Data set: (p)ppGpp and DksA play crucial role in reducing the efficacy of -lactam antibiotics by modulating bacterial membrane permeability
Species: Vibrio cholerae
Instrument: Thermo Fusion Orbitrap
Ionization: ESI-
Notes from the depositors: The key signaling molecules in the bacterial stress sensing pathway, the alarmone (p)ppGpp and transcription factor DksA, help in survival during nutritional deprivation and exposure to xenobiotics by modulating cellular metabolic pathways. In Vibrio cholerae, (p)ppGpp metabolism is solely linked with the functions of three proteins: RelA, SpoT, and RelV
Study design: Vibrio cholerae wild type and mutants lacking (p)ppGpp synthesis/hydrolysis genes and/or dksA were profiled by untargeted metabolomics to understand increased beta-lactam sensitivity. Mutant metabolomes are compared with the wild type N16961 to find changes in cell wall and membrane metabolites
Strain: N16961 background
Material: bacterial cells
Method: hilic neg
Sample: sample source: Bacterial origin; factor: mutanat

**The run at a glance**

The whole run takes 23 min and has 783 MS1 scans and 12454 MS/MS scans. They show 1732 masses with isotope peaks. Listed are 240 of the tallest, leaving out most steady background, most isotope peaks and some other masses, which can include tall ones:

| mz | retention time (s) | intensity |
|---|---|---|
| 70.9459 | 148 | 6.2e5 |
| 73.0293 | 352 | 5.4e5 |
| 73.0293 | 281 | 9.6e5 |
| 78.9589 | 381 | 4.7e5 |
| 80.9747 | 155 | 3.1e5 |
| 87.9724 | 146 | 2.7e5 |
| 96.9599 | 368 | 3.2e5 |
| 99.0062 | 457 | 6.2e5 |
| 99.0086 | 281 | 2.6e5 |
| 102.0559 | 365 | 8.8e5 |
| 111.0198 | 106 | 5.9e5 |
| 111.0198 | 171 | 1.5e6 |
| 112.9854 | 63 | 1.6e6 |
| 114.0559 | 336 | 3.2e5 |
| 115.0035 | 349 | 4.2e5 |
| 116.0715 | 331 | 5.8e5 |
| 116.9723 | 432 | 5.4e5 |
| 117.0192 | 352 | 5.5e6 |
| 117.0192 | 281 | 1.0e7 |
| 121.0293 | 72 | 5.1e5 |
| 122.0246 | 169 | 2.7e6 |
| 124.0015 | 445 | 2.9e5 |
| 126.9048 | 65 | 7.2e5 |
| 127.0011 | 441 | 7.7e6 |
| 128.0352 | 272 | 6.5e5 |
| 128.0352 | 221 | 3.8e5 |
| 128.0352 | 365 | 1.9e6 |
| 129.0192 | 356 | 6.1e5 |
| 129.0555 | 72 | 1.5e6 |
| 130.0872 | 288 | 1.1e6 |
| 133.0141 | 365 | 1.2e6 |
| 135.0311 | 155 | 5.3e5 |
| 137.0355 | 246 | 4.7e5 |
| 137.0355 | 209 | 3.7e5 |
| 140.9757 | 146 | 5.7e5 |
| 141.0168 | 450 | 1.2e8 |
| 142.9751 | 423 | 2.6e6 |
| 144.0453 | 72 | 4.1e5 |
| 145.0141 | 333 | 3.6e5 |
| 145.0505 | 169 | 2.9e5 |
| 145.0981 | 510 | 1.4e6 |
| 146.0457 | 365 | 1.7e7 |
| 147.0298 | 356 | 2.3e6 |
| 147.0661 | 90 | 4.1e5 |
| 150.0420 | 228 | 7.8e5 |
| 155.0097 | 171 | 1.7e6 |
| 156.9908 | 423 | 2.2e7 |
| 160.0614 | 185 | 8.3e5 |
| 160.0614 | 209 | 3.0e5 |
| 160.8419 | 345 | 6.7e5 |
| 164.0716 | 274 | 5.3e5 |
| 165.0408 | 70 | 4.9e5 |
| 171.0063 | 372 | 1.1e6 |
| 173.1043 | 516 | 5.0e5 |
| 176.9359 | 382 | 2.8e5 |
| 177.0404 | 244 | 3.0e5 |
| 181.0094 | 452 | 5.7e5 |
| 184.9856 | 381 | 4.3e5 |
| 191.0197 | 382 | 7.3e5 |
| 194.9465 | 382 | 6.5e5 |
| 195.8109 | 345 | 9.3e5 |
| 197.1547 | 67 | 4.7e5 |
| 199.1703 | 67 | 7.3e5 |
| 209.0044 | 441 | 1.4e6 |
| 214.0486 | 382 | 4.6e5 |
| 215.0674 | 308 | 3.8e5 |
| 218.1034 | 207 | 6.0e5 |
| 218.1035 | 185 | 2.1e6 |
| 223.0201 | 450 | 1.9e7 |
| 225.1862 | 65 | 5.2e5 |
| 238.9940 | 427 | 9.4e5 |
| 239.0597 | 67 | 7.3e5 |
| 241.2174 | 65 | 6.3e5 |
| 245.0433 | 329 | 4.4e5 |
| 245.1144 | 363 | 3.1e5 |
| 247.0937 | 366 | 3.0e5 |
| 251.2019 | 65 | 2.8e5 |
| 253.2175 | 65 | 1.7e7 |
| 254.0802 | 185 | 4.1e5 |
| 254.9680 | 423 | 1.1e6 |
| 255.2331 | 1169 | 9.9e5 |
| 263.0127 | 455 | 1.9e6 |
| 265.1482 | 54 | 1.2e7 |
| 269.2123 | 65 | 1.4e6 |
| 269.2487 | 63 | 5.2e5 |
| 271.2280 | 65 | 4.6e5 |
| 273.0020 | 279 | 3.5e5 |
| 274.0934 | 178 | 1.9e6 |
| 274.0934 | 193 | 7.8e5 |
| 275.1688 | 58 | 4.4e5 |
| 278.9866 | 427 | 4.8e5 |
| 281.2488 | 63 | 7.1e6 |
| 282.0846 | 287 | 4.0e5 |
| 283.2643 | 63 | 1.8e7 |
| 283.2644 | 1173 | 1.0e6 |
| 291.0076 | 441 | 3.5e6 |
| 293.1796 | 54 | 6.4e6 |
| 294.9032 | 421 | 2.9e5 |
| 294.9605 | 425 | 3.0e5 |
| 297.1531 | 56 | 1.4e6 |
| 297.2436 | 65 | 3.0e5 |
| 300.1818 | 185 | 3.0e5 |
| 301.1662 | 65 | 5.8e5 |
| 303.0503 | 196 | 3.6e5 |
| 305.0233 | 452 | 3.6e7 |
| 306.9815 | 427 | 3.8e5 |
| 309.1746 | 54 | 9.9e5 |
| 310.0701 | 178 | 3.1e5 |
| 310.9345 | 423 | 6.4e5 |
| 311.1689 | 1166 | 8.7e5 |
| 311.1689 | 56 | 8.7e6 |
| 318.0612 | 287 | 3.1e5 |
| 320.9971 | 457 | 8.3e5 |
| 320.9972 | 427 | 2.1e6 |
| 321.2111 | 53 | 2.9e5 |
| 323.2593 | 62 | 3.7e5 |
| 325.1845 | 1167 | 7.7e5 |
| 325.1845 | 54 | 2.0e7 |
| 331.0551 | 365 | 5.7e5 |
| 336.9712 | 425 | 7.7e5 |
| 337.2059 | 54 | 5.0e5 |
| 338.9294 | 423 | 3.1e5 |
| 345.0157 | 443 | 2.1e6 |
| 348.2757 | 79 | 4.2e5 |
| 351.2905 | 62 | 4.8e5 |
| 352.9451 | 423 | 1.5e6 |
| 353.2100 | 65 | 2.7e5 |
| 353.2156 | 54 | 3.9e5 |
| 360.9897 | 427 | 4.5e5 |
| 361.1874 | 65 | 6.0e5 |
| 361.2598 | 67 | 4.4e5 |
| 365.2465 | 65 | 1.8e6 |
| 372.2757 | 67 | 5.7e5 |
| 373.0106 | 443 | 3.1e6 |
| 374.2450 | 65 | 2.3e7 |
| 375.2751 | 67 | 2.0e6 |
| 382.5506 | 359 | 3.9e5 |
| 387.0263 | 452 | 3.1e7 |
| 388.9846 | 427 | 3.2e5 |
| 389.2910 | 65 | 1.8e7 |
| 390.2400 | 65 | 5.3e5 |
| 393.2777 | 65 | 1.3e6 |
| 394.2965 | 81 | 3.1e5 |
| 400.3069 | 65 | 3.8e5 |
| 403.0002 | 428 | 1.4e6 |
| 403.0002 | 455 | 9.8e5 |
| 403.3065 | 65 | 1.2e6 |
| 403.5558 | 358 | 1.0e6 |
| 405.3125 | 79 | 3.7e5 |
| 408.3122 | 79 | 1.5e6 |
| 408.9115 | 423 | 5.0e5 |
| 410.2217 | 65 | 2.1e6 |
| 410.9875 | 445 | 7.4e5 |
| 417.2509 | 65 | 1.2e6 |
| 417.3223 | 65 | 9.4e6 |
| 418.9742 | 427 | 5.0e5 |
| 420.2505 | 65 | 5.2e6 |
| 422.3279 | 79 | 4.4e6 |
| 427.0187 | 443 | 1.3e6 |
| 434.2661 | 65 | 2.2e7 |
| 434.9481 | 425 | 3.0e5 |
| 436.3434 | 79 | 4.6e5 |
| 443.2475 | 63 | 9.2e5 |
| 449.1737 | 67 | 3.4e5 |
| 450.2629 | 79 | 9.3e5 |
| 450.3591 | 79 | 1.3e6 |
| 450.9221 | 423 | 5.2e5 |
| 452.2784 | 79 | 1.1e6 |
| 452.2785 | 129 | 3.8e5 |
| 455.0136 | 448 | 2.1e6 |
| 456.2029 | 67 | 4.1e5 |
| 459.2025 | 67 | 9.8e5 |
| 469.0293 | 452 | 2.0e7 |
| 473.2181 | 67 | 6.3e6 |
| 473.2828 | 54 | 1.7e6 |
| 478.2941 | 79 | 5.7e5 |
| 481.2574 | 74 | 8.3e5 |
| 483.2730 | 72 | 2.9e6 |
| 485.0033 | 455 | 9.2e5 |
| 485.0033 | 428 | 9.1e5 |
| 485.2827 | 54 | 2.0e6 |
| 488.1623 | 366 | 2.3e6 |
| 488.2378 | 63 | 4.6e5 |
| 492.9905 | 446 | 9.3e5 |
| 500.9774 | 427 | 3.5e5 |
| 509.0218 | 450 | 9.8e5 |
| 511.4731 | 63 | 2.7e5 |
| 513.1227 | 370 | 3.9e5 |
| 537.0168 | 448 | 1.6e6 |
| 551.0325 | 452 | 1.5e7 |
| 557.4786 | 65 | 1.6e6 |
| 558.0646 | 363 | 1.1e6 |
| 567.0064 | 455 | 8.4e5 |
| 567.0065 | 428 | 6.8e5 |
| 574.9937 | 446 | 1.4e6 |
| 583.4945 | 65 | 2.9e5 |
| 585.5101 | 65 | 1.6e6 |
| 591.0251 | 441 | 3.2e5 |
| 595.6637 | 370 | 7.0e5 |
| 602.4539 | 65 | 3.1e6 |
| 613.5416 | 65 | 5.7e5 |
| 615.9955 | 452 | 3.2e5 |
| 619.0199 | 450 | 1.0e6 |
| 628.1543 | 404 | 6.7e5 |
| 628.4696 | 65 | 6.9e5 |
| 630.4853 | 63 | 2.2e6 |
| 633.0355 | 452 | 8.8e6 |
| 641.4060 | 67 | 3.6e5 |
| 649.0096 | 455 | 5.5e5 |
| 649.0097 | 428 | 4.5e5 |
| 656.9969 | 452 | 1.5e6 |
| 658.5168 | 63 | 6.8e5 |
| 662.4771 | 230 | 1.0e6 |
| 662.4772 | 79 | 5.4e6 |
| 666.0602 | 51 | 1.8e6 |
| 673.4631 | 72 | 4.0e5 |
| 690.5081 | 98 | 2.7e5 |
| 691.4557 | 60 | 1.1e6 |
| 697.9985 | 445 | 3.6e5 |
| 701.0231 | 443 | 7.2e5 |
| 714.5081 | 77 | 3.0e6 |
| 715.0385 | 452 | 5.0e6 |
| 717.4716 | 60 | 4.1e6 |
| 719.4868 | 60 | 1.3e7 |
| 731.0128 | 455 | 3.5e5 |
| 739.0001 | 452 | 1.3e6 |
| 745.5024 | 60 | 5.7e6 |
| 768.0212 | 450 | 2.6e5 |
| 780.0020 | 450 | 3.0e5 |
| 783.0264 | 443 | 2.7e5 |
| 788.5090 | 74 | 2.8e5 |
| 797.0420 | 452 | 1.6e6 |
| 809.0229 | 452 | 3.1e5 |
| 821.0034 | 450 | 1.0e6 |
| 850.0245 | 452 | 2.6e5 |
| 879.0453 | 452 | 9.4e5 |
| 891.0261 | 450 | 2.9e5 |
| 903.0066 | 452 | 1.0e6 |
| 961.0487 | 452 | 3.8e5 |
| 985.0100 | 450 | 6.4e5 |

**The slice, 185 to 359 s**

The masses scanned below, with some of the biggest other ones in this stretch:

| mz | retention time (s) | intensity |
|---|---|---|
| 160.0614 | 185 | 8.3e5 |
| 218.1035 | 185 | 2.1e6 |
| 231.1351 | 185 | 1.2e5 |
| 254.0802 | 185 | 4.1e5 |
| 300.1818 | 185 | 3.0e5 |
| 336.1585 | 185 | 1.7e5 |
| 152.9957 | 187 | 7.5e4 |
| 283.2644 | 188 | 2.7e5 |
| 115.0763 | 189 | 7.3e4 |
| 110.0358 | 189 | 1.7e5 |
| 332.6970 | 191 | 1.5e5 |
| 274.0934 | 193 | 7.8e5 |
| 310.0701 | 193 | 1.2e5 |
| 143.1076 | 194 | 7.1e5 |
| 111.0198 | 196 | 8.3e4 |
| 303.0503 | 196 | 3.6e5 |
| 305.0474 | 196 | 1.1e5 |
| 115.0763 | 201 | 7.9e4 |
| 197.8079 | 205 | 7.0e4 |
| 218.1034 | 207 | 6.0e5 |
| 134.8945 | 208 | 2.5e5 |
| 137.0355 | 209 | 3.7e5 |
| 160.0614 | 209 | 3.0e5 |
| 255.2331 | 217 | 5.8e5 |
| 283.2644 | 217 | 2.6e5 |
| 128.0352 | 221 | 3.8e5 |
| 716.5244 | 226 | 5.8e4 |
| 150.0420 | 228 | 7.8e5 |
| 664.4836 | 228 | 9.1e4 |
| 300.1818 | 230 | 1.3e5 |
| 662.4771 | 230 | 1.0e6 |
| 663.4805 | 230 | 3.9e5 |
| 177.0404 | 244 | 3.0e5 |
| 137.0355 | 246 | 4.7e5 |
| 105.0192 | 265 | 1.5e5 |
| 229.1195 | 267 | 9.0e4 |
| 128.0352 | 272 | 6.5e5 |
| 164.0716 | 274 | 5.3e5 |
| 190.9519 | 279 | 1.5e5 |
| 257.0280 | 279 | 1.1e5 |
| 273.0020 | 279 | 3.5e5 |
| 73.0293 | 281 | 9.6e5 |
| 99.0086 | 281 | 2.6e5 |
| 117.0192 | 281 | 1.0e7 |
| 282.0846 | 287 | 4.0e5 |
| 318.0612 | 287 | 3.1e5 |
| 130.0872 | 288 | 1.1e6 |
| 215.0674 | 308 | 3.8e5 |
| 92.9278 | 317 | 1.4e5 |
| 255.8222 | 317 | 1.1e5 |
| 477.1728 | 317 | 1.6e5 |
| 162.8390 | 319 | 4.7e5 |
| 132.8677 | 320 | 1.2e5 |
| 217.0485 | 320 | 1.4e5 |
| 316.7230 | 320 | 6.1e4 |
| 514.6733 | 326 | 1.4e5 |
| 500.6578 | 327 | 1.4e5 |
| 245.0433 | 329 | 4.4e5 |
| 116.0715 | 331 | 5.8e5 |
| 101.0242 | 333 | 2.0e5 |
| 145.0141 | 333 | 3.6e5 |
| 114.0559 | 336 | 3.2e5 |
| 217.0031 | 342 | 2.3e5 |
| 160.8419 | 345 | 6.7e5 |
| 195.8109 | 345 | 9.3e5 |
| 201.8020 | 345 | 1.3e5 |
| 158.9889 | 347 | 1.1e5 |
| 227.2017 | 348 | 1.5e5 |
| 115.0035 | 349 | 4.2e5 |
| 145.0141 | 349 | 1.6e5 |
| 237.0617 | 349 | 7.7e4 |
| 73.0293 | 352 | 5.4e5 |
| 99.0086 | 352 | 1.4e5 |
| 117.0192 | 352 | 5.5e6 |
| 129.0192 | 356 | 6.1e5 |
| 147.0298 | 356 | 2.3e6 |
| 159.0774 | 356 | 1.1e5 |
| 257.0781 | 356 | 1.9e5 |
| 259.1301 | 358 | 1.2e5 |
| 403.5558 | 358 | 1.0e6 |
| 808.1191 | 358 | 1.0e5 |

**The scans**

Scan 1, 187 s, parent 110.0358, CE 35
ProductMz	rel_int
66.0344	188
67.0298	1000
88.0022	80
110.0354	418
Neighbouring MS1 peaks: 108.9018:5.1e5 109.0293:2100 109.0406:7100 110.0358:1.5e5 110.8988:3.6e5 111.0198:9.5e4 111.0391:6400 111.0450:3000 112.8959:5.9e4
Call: Ion C4H4N3O-, likely [M-H]- of C4H5N3O; structure open. A better scan would help confirm this.
Fragment ions: 67.0298 C3H3N2- (HNCO lost) | 110.0354 C4H4N3O- (precursor)
Ranked candidates for C4H5N3O [M-H]-: Cytosine, N=c1ccnc(O)[nH]1: 10% | none of these: 90%

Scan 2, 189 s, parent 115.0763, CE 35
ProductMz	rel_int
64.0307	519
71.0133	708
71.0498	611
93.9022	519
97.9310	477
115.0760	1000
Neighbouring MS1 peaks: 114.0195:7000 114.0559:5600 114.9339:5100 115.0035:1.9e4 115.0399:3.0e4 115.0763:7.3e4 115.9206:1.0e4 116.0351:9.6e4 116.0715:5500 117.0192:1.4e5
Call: Ion formula probably C6H11O2-. A better scan would help confirm this.
Fragment ions: 64.0307 C5H4-• | 71.0133 C3H3O2- (C3H8 lost) | 71.0498 C4H7O- (C2H4O lost) | 115.0760 C6H11O2- (precursor)

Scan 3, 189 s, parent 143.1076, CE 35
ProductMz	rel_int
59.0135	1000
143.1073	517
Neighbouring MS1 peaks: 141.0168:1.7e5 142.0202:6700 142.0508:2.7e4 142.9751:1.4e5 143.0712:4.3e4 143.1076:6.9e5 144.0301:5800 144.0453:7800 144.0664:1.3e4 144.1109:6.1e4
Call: Ion C8H15O2-, likely [M-H]- of C8H16O2; structure open. A better scan would help confirm this.
Fragment ions: 59.0135 C2H3O2- (C6H12 lost) | 143.1073 C8H15O2- (precursor)
Ranked candidates for C8H16O2 [M-H]-: Hexyl acetate, CCCCCCOC(C)=O: 22% | none of these: 78%

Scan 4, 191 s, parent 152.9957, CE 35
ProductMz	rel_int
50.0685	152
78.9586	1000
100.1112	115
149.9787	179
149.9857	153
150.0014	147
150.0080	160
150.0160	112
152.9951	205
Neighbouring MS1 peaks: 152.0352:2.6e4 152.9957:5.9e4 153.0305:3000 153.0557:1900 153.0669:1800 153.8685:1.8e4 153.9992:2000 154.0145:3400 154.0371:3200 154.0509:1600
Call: The ion is C3H6O5P-. A better scan would help confirm this.

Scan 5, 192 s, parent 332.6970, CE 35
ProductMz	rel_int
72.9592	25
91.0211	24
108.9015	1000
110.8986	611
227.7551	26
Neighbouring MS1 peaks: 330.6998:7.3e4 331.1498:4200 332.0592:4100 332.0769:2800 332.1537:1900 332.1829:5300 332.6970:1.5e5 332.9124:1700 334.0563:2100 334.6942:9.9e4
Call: Likely inorganic or metal-containing ion.

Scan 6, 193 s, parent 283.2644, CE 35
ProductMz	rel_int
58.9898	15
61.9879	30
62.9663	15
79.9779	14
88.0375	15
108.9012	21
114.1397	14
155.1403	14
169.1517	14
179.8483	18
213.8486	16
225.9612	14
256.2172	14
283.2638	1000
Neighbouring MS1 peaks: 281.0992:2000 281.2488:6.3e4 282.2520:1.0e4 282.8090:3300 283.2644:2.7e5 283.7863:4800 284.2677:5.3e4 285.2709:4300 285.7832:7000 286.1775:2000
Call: Ion formula probably C18H35O2-. A better scan would help confirm this.

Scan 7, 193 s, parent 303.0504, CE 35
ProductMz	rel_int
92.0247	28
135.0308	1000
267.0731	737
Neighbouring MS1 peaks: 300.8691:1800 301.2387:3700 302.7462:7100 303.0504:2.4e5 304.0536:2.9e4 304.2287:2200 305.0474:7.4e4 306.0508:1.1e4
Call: Likely Inosine, O=c1nc[nH]c2c1ncn2C1OC(CO)C(O)C1O (C10H12N4O5, [M+Cl]-).
Fragment ions: 135.0308 C5H3N4O- (piece *n1cnc2c(=O)nc[nH]c21) | 267.0731 C10H11N4O5- (HCl lost)
Ranked candidates for C10H12N4O5 [M+Cl]-: Inosine, O=c1nc[nH]c2c1ncn2C1OC(CO)C(O)C1O: 78% | none of these: 22%

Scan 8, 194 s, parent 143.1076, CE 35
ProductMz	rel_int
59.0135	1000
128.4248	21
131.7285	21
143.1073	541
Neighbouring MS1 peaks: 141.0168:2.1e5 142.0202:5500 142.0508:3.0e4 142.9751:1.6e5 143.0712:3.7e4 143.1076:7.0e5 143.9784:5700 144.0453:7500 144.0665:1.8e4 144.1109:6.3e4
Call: Ion C8H15O2-, likely [M-H]- of C8H16O2; structure open. A better scan would help confirm this.
Fragment ions: 59.0135 C2H3O2- (C6H12 lost) | 143.1073 C8H15O2- (precursor)
Ranked candidates for C8H16O2 [M-H]-: Hexyl acetate, CCCCCCOC(C)=O: 23% | none of these: 77%

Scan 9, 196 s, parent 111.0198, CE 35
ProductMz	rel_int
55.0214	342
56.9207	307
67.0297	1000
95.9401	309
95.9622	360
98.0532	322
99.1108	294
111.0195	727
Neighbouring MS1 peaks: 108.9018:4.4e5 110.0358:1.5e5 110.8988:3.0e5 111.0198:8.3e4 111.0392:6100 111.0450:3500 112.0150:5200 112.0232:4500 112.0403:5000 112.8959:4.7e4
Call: Ion formula probably C4H3N2O2-. A better scan would help confirm this. The spectrum may be mixed.

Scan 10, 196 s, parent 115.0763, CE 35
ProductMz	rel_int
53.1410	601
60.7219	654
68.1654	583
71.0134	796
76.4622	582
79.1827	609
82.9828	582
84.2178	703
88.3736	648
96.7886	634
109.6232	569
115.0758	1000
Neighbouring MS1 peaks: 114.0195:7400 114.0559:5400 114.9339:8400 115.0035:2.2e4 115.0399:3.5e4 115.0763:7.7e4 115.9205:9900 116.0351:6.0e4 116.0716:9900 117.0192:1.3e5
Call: The ion is C6H11O2-. A better scan would help confirm this. Much of the strong signal is not assigned to this ion.

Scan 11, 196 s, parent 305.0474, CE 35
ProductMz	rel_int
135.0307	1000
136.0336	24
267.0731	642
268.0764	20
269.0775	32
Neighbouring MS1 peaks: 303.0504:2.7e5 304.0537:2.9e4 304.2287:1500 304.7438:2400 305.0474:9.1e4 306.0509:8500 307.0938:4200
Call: Ion C10H12ClN4O5-, likely [M-H]- of C10H13ClN4O5; structure open. The selected precursor is its M+2 isotope peak.

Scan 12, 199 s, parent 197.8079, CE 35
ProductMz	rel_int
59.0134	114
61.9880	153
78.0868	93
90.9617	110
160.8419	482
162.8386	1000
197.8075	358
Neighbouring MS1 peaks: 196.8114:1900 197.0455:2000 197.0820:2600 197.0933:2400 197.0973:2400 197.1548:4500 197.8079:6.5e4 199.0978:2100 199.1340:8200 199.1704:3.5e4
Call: Likely inorganic or metal-containing ion. A better scan would help confirm this.

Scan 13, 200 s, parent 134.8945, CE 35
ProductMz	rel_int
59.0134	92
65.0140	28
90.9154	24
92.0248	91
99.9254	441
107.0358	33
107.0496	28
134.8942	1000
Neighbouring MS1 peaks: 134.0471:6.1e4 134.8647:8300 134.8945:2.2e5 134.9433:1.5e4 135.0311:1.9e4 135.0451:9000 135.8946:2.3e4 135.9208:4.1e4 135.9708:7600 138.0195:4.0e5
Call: Unknown.

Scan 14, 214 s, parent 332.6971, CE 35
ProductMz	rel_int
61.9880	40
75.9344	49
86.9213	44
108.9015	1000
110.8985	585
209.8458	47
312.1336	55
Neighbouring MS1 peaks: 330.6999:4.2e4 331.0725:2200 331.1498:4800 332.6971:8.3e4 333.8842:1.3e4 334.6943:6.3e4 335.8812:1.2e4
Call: Likely inorganic or metal-containing ion.

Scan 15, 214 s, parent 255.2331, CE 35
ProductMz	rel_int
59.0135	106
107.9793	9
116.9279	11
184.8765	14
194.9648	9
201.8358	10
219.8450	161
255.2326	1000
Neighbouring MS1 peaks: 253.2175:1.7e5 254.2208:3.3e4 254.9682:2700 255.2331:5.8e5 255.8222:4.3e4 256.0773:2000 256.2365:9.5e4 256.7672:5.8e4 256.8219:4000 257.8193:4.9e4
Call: The ion is C16H31O2-. May be an in-source fragment.

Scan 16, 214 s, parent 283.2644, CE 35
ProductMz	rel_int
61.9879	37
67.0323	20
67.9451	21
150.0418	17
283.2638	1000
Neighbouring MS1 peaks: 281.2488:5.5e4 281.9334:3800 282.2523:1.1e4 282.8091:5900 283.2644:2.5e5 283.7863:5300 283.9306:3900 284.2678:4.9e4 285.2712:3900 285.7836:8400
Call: Ion formula probably C18H35O2-.

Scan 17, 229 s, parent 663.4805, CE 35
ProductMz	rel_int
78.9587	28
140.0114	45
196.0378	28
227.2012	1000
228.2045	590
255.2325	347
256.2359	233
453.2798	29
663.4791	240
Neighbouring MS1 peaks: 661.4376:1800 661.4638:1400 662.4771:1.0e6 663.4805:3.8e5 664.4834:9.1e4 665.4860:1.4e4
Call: Lipid PE 30:0 (C35H70NO8P, [M-H]-); chains and positions are not fixed. The selected precursor is its M+1 isotope peak.

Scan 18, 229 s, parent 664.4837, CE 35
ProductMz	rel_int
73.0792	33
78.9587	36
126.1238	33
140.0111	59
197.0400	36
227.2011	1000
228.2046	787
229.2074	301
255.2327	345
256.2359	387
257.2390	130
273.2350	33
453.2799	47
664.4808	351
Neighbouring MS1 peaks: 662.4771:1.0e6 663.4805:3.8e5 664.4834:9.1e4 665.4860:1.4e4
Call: Probably PE 30:0, C35H70NO8P, as [M-H]-. The selected precursor is its M+2 isotope peak.

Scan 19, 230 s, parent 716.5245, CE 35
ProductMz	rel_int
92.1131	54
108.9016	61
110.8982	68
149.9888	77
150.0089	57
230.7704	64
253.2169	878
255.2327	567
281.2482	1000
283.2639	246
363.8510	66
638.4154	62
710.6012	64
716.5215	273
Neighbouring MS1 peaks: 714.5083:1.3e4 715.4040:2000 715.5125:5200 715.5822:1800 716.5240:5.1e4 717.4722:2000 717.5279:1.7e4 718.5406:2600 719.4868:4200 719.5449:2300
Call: Ion C39H75NO8P-, likely [M-H]- of C39H76NO8P; structure open.
Fragment ions: 253.2169 C16H29O2- | 255.2327 C16H31O2- | 281.2482 C18H33O2- | 283.2639 C18H35O2- | 716.5215 C39H75NO8P- (precursor)

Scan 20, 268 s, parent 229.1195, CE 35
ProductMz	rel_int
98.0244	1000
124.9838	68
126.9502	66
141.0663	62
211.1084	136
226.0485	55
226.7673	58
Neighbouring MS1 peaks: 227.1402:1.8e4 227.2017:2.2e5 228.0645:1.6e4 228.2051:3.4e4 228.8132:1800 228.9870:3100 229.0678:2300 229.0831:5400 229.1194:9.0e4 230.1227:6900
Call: Ion C10H17N2O4-, likely [M-H]- of C10H18N2O4; structure open.
Fragment ions: 98.0244 C4H4NO2- | 141.0663 C6H9N2O2- (C4H8O2 lost) | 211.1084 C10H15N2O3- (H2O lost)
Ranked candidates for C10H18N2O4 [M-H]-: CC(=O)NCCCCNC(=O)CCC(=O)O (in silico): 7% | 4-[2-(2-methylpropanoylamino)ethylamino]-4-oxobutanoic acid, CC(C)C(=O)NCCNC(=O)CCC(=O)O: 6% | 4-[2-(butanoylamino)ethylamino]-4-oxobutanoic acid, CCCC(=O)NCCNC(=O)CCC(=O)O: 5% | none of these: 82%

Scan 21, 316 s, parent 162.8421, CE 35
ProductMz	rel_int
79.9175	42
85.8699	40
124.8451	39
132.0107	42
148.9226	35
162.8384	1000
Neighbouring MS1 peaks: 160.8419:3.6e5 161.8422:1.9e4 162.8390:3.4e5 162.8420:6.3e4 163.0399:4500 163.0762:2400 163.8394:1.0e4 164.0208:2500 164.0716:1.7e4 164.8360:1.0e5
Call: Likely inorganic or metal-containing ion. The spectrum may be mixed.

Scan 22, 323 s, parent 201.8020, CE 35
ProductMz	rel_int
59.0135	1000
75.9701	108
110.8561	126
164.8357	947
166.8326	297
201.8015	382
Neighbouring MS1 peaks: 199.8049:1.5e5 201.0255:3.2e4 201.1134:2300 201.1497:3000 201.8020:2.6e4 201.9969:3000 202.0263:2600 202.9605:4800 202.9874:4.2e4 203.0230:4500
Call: Likely inorganic or metal-containing ion.

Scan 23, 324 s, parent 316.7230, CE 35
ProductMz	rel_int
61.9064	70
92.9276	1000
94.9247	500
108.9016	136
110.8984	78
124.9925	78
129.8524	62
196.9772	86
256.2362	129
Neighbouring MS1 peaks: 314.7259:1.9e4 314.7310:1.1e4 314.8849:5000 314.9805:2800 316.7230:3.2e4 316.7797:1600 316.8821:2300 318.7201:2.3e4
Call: Likely inorganic or metal-containing ion.

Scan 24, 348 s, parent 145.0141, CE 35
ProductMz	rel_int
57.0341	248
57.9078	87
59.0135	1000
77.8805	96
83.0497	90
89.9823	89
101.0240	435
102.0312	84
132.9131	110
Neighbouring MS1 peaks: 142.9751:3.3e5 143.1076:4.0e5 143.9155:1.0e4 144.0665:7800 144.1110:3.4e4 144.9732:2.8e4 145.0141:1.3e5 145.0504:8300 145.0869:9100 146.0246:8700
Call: The ion is C5H5O5-.
Fragment ions: 57.0341 C3H5O- (C2O4 lost) | 59.0135 C2H3O2- (C3H2O3 lost) | 101.0240 C4H5O3- (CO2 lost)

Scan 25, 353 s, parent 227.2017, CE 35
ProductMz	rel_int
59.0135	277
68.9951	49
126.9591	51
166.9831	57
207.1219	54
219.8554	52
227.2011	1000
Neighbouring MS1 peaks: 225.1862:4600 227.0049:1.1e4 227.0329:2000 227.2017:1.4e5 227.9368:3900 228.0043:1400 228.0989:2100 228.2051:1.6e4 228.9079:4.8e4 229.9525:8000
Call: The ion is C14H27O2-.
Fragment ions: 59.0135 C2H3O2- | 227.2011 C14H27O2- (precursor)
Ranked candidates for C14H28O2 [M-H]-: Dodecyl acetate, CCCCCCCCCCCCOC(C)=O: 13% | none of these: 87%

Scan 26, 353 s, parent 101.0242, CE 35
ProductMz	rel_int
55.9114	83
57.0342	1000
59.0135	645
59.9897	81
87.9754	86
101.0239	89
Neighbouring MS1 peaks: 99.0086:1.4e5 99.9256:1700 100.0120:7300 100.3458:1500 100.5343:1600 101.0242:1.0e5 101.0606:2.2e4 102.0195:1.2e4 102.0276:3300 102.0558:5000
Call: The ion is C4H5O3-.
Fragment ions: 57.0342 C3H5O- (CO2 lost) | 59.0135 C2H3O2- (C2H2O lost) | 101.0239 C4H5O3- (precursor)
Ranked candidates for C4H6O3 [M-H]-: 3-hydroxybut-3-enoic Acid, C=C(O)CC(=O)O: 9% | 3-hydroxybut-2-enoic acid, CC(O)=CC(=O)O: 4% | none of these: 87%

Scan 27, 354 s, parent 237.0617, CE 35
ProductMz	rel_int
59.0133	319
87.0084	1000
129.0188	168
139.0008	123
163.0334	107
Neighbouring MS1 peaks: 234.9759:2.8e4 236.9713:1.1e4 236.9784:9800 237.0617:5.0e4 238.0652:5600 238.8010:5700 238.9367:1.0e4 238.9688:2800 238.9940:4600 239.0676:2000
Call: The ion is C8H13O8-.
Fragment ions: 59.0133 C2H3O2- | 87.0084 C3H3O3- | 129.0188 C5H5O4-
Ranked candidates for C8H14O8 [M-H]-: 3-Deoxy-manno-oct-2-ulosonic acid, O=C(O)C1(O)CC(O)C(O)C(C(O)CO)O1: 31% | O=C(O)C(=O)CC(O)C(O)C(O)C(O)CO: 25% | none of these: 44%

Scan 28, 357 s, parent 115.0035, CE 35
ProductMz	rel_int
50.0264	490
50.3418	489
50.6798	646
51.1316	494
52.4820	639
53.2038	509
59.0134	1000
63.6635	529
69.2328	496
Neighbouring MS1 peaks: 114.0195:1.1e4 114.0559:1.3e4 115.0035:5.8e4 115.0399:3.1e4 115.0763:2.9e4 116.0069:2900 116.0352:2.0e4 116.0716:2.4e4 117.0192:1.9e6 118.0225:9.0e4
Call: The ion is C4H3O4-. A better scan would help confirm this. Much of the strong signal is not assigned to this ion. The spectrum may be mixed.

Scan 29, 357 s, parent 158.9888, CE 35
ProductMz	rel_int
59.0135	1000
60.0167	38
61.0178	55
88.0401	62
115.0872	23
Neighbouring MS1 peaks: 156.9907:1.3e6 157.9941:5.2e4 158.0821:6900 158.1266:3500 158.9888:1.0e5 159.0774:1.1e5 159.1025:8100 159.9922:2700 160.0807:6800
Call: No confident match or formula. The spectrum may be mixed.

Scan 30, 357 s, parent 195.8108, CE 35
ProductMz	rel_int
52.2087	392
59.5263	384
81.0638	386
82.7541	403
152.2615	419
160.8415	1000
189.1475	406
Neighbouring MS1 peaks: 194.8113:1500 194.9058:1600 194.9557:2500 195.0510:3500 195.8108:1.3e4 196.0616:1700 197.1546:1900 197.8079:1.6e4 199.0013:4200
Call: Likely inorganic or metal-containing ion. A better scan would help confirm this.

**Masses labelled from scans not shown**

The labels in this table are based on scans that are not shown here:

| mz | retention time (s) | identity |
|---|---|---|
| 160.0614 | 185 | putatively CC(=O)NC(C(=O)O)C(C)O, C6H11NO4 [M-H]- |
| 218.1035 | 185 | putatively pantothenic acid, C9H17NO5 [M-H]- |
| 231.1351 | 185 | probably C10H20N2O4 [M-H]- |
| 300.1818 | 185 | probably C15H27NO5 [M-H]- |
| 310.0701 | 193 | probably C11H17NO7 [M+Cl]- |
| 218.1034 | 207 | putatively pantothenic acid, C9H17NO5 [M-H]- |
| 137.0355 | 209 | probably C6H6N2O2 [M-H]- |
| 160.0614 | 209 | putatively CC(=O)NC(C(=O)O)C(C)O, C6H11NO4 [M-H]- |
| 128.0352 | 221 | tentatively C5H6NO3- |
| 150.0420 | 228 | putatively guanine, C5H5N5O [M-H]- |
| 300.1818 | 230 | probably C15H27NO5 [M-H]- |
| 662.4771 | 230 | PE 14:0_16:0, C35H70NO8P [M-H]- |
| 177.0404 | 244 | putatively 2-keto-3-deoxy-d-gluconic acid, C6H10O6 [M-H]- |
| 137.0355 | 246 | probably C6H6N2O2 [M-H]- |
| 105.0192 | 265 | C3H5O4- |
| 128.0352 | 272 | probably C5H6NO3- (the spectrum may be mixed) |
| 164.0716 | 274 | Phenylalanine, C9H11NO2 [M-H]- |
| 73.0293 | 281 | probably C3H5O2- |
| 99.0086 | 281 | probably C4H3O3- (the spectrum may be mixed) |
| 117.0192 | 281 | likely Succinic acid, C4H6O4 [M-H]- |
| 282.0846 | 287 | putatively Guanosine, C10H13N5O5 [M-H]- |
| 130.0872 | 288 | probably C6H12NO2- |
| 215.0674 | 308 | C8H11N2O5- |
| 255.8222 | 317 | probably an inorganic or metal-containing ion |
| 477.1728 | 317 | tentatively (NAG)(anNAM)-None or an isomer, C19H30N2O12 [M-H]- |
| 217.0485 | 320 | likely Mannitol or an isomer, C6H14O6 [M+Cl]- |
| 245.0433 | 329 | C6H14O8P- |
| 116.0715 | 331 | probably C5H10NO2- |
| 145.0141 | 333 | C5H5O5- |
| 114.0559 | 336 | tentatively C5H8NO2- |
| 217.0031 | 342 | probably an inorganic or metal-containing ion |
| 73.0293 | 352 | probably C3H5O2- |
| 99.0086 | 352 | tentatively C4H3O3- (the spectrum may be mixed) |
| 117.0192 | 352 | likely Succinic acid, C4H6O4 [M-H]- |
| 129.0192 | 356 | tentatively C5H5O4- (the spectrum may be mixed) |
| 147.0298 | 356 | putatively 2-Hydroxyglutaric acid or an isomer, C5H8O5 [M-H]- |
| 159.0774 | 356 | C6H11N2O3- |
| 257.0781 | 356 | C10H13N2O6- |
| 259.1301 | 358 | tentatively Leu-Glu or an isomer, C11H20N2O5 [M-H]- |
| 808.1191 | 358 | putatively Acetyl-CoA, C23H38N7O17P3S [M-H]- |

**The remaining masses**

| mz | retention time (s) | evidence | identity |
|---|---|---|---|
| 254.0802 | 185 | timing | probably [M+Cl]- of the molecule that gives 218.1035 (putatively pantothenic acid) |
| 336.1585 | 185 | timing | probably [M+Cl]- of the molecule that gives 300.1818 (C15H27NO5) |
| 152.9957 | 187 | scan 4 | probably C3H6O5P- |
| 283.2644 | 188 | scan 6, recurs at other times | tentatively C18H35O2- (perhaps background, or a peak's tail) |
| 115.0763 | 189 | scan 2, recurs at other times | tentatively C6H11O2- (perhaps background, or a peak's tail) |
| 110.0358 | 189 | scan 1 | probably C4H5N3O [M-H]- |
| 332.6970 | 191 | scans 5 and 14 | probably an inorganic or metal-containing ion |
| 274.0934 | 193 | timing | probably [M-H]- of the molecule that gives 310.0701 (C11H17NO7) |
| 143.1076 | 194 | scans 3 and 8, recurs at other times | probably C8H16O2 [M-H]- (perhaps background, or a peak's tail) |
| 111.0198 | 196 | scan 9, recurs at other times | tentatively C4H3N2O2- (the spectrum may be mixed) (perhaps background, or a peak's tail) |
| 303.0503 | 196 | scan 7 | likely Inosine, C10H12N4O5 [M+Cl]- |
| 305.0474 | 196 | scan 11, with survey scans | probably an isotope peak of 303.0503 |
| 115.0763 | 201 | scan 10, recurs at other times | probably C6H11O2- (the spectrum may be mixed) (perhaps background, or a peak's tail) |
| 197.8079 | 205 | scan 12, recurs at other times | probably an inorganic or metal-containing ion (perhaps background, or a peak's tail) |
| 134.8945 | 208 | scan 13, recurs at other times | unknown (perhaps background, or a peak's tail) |
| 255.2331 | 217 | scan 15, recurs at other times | probably C16H31O2- (perhaps background, or a peak's tail) |
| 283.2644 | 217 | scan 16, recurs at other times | tentatively C18H35O2- (perhaps background, or a peak's tail) |
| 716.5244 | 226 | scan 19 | probably C39H76NO8P [M-H]- |
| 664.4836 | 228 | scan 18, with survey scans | probably an isotope peak of 662.4771 |
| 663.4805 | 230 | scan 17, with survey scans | probably an isotope peak of 662.4771 |
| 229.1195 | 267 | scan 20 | probably C10H18N2O4 [M-H]- |
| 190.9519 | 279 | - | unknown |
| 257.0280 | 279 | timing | probably [2M+Na-2H]- of the molecule that gives 117.0192 (likely Succinic acid) |
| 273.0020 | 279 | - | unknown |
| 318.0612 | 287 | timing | probably [M+Cl]- of the molecule that gives 282.0846 (putatively Guanosine) |
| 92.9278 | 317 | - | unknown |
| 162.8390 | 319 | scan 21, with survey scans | probably an isotope peak of 160.8419 |
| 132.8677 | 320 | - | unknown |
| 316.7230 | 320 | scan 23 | probably an inorganic or metal-containing ion |
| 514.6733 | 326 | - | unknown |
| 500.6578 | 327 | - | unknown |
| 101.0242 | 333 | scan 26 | C4H5O3- |
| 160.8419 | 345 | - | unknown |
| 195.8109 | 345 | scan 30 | probably an inorganic or metal-containing ion |
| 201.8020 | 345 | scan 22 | probably an inorganic or metal-containing ion |
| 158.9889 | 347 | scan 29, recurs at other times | unknown (perhaps background, or a peak's tail) |
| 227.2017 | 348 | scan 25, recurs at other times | C14H27O2- (perhaps background, or a peak's tail) |
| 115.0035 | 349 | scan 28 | probably C4H3O4- (the spectrum may be mixed) |
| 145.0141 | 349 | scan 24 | C5H5O5- |
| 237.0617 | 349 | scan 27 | C8H13O8- |
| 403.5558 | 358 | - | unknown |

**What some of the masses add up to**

- At 185 s, 2 masses probably come from one molecule, putatively pantothenic acid (C9H17NO5): 218.1035 [M-H]- and 254.0802 [M+Cl]-.
- At 185 s, 2 masses probably come from one molecule, C15H27NO5: 300.1818 [M-H]- and 336.1585 [M+Cl]-.
- At 193 s, 2 masses probably come from one molecule, C11H17NO7: 310.0701 [M+Cl]- and 274.0934 [M-H]-.
- At 281 s, 2 masses probably come from one molecule, likely Succinic acid (C4H6O4): 117.0192 [M-H]- and 257.0280 [2M+Na-2H]-.
- At 287 s, 2 masses probably come from one molecule, putatively Guanosine (C10H13N5O5): 282.0846 [M-H]- and 318.0612 [M+Cl]-.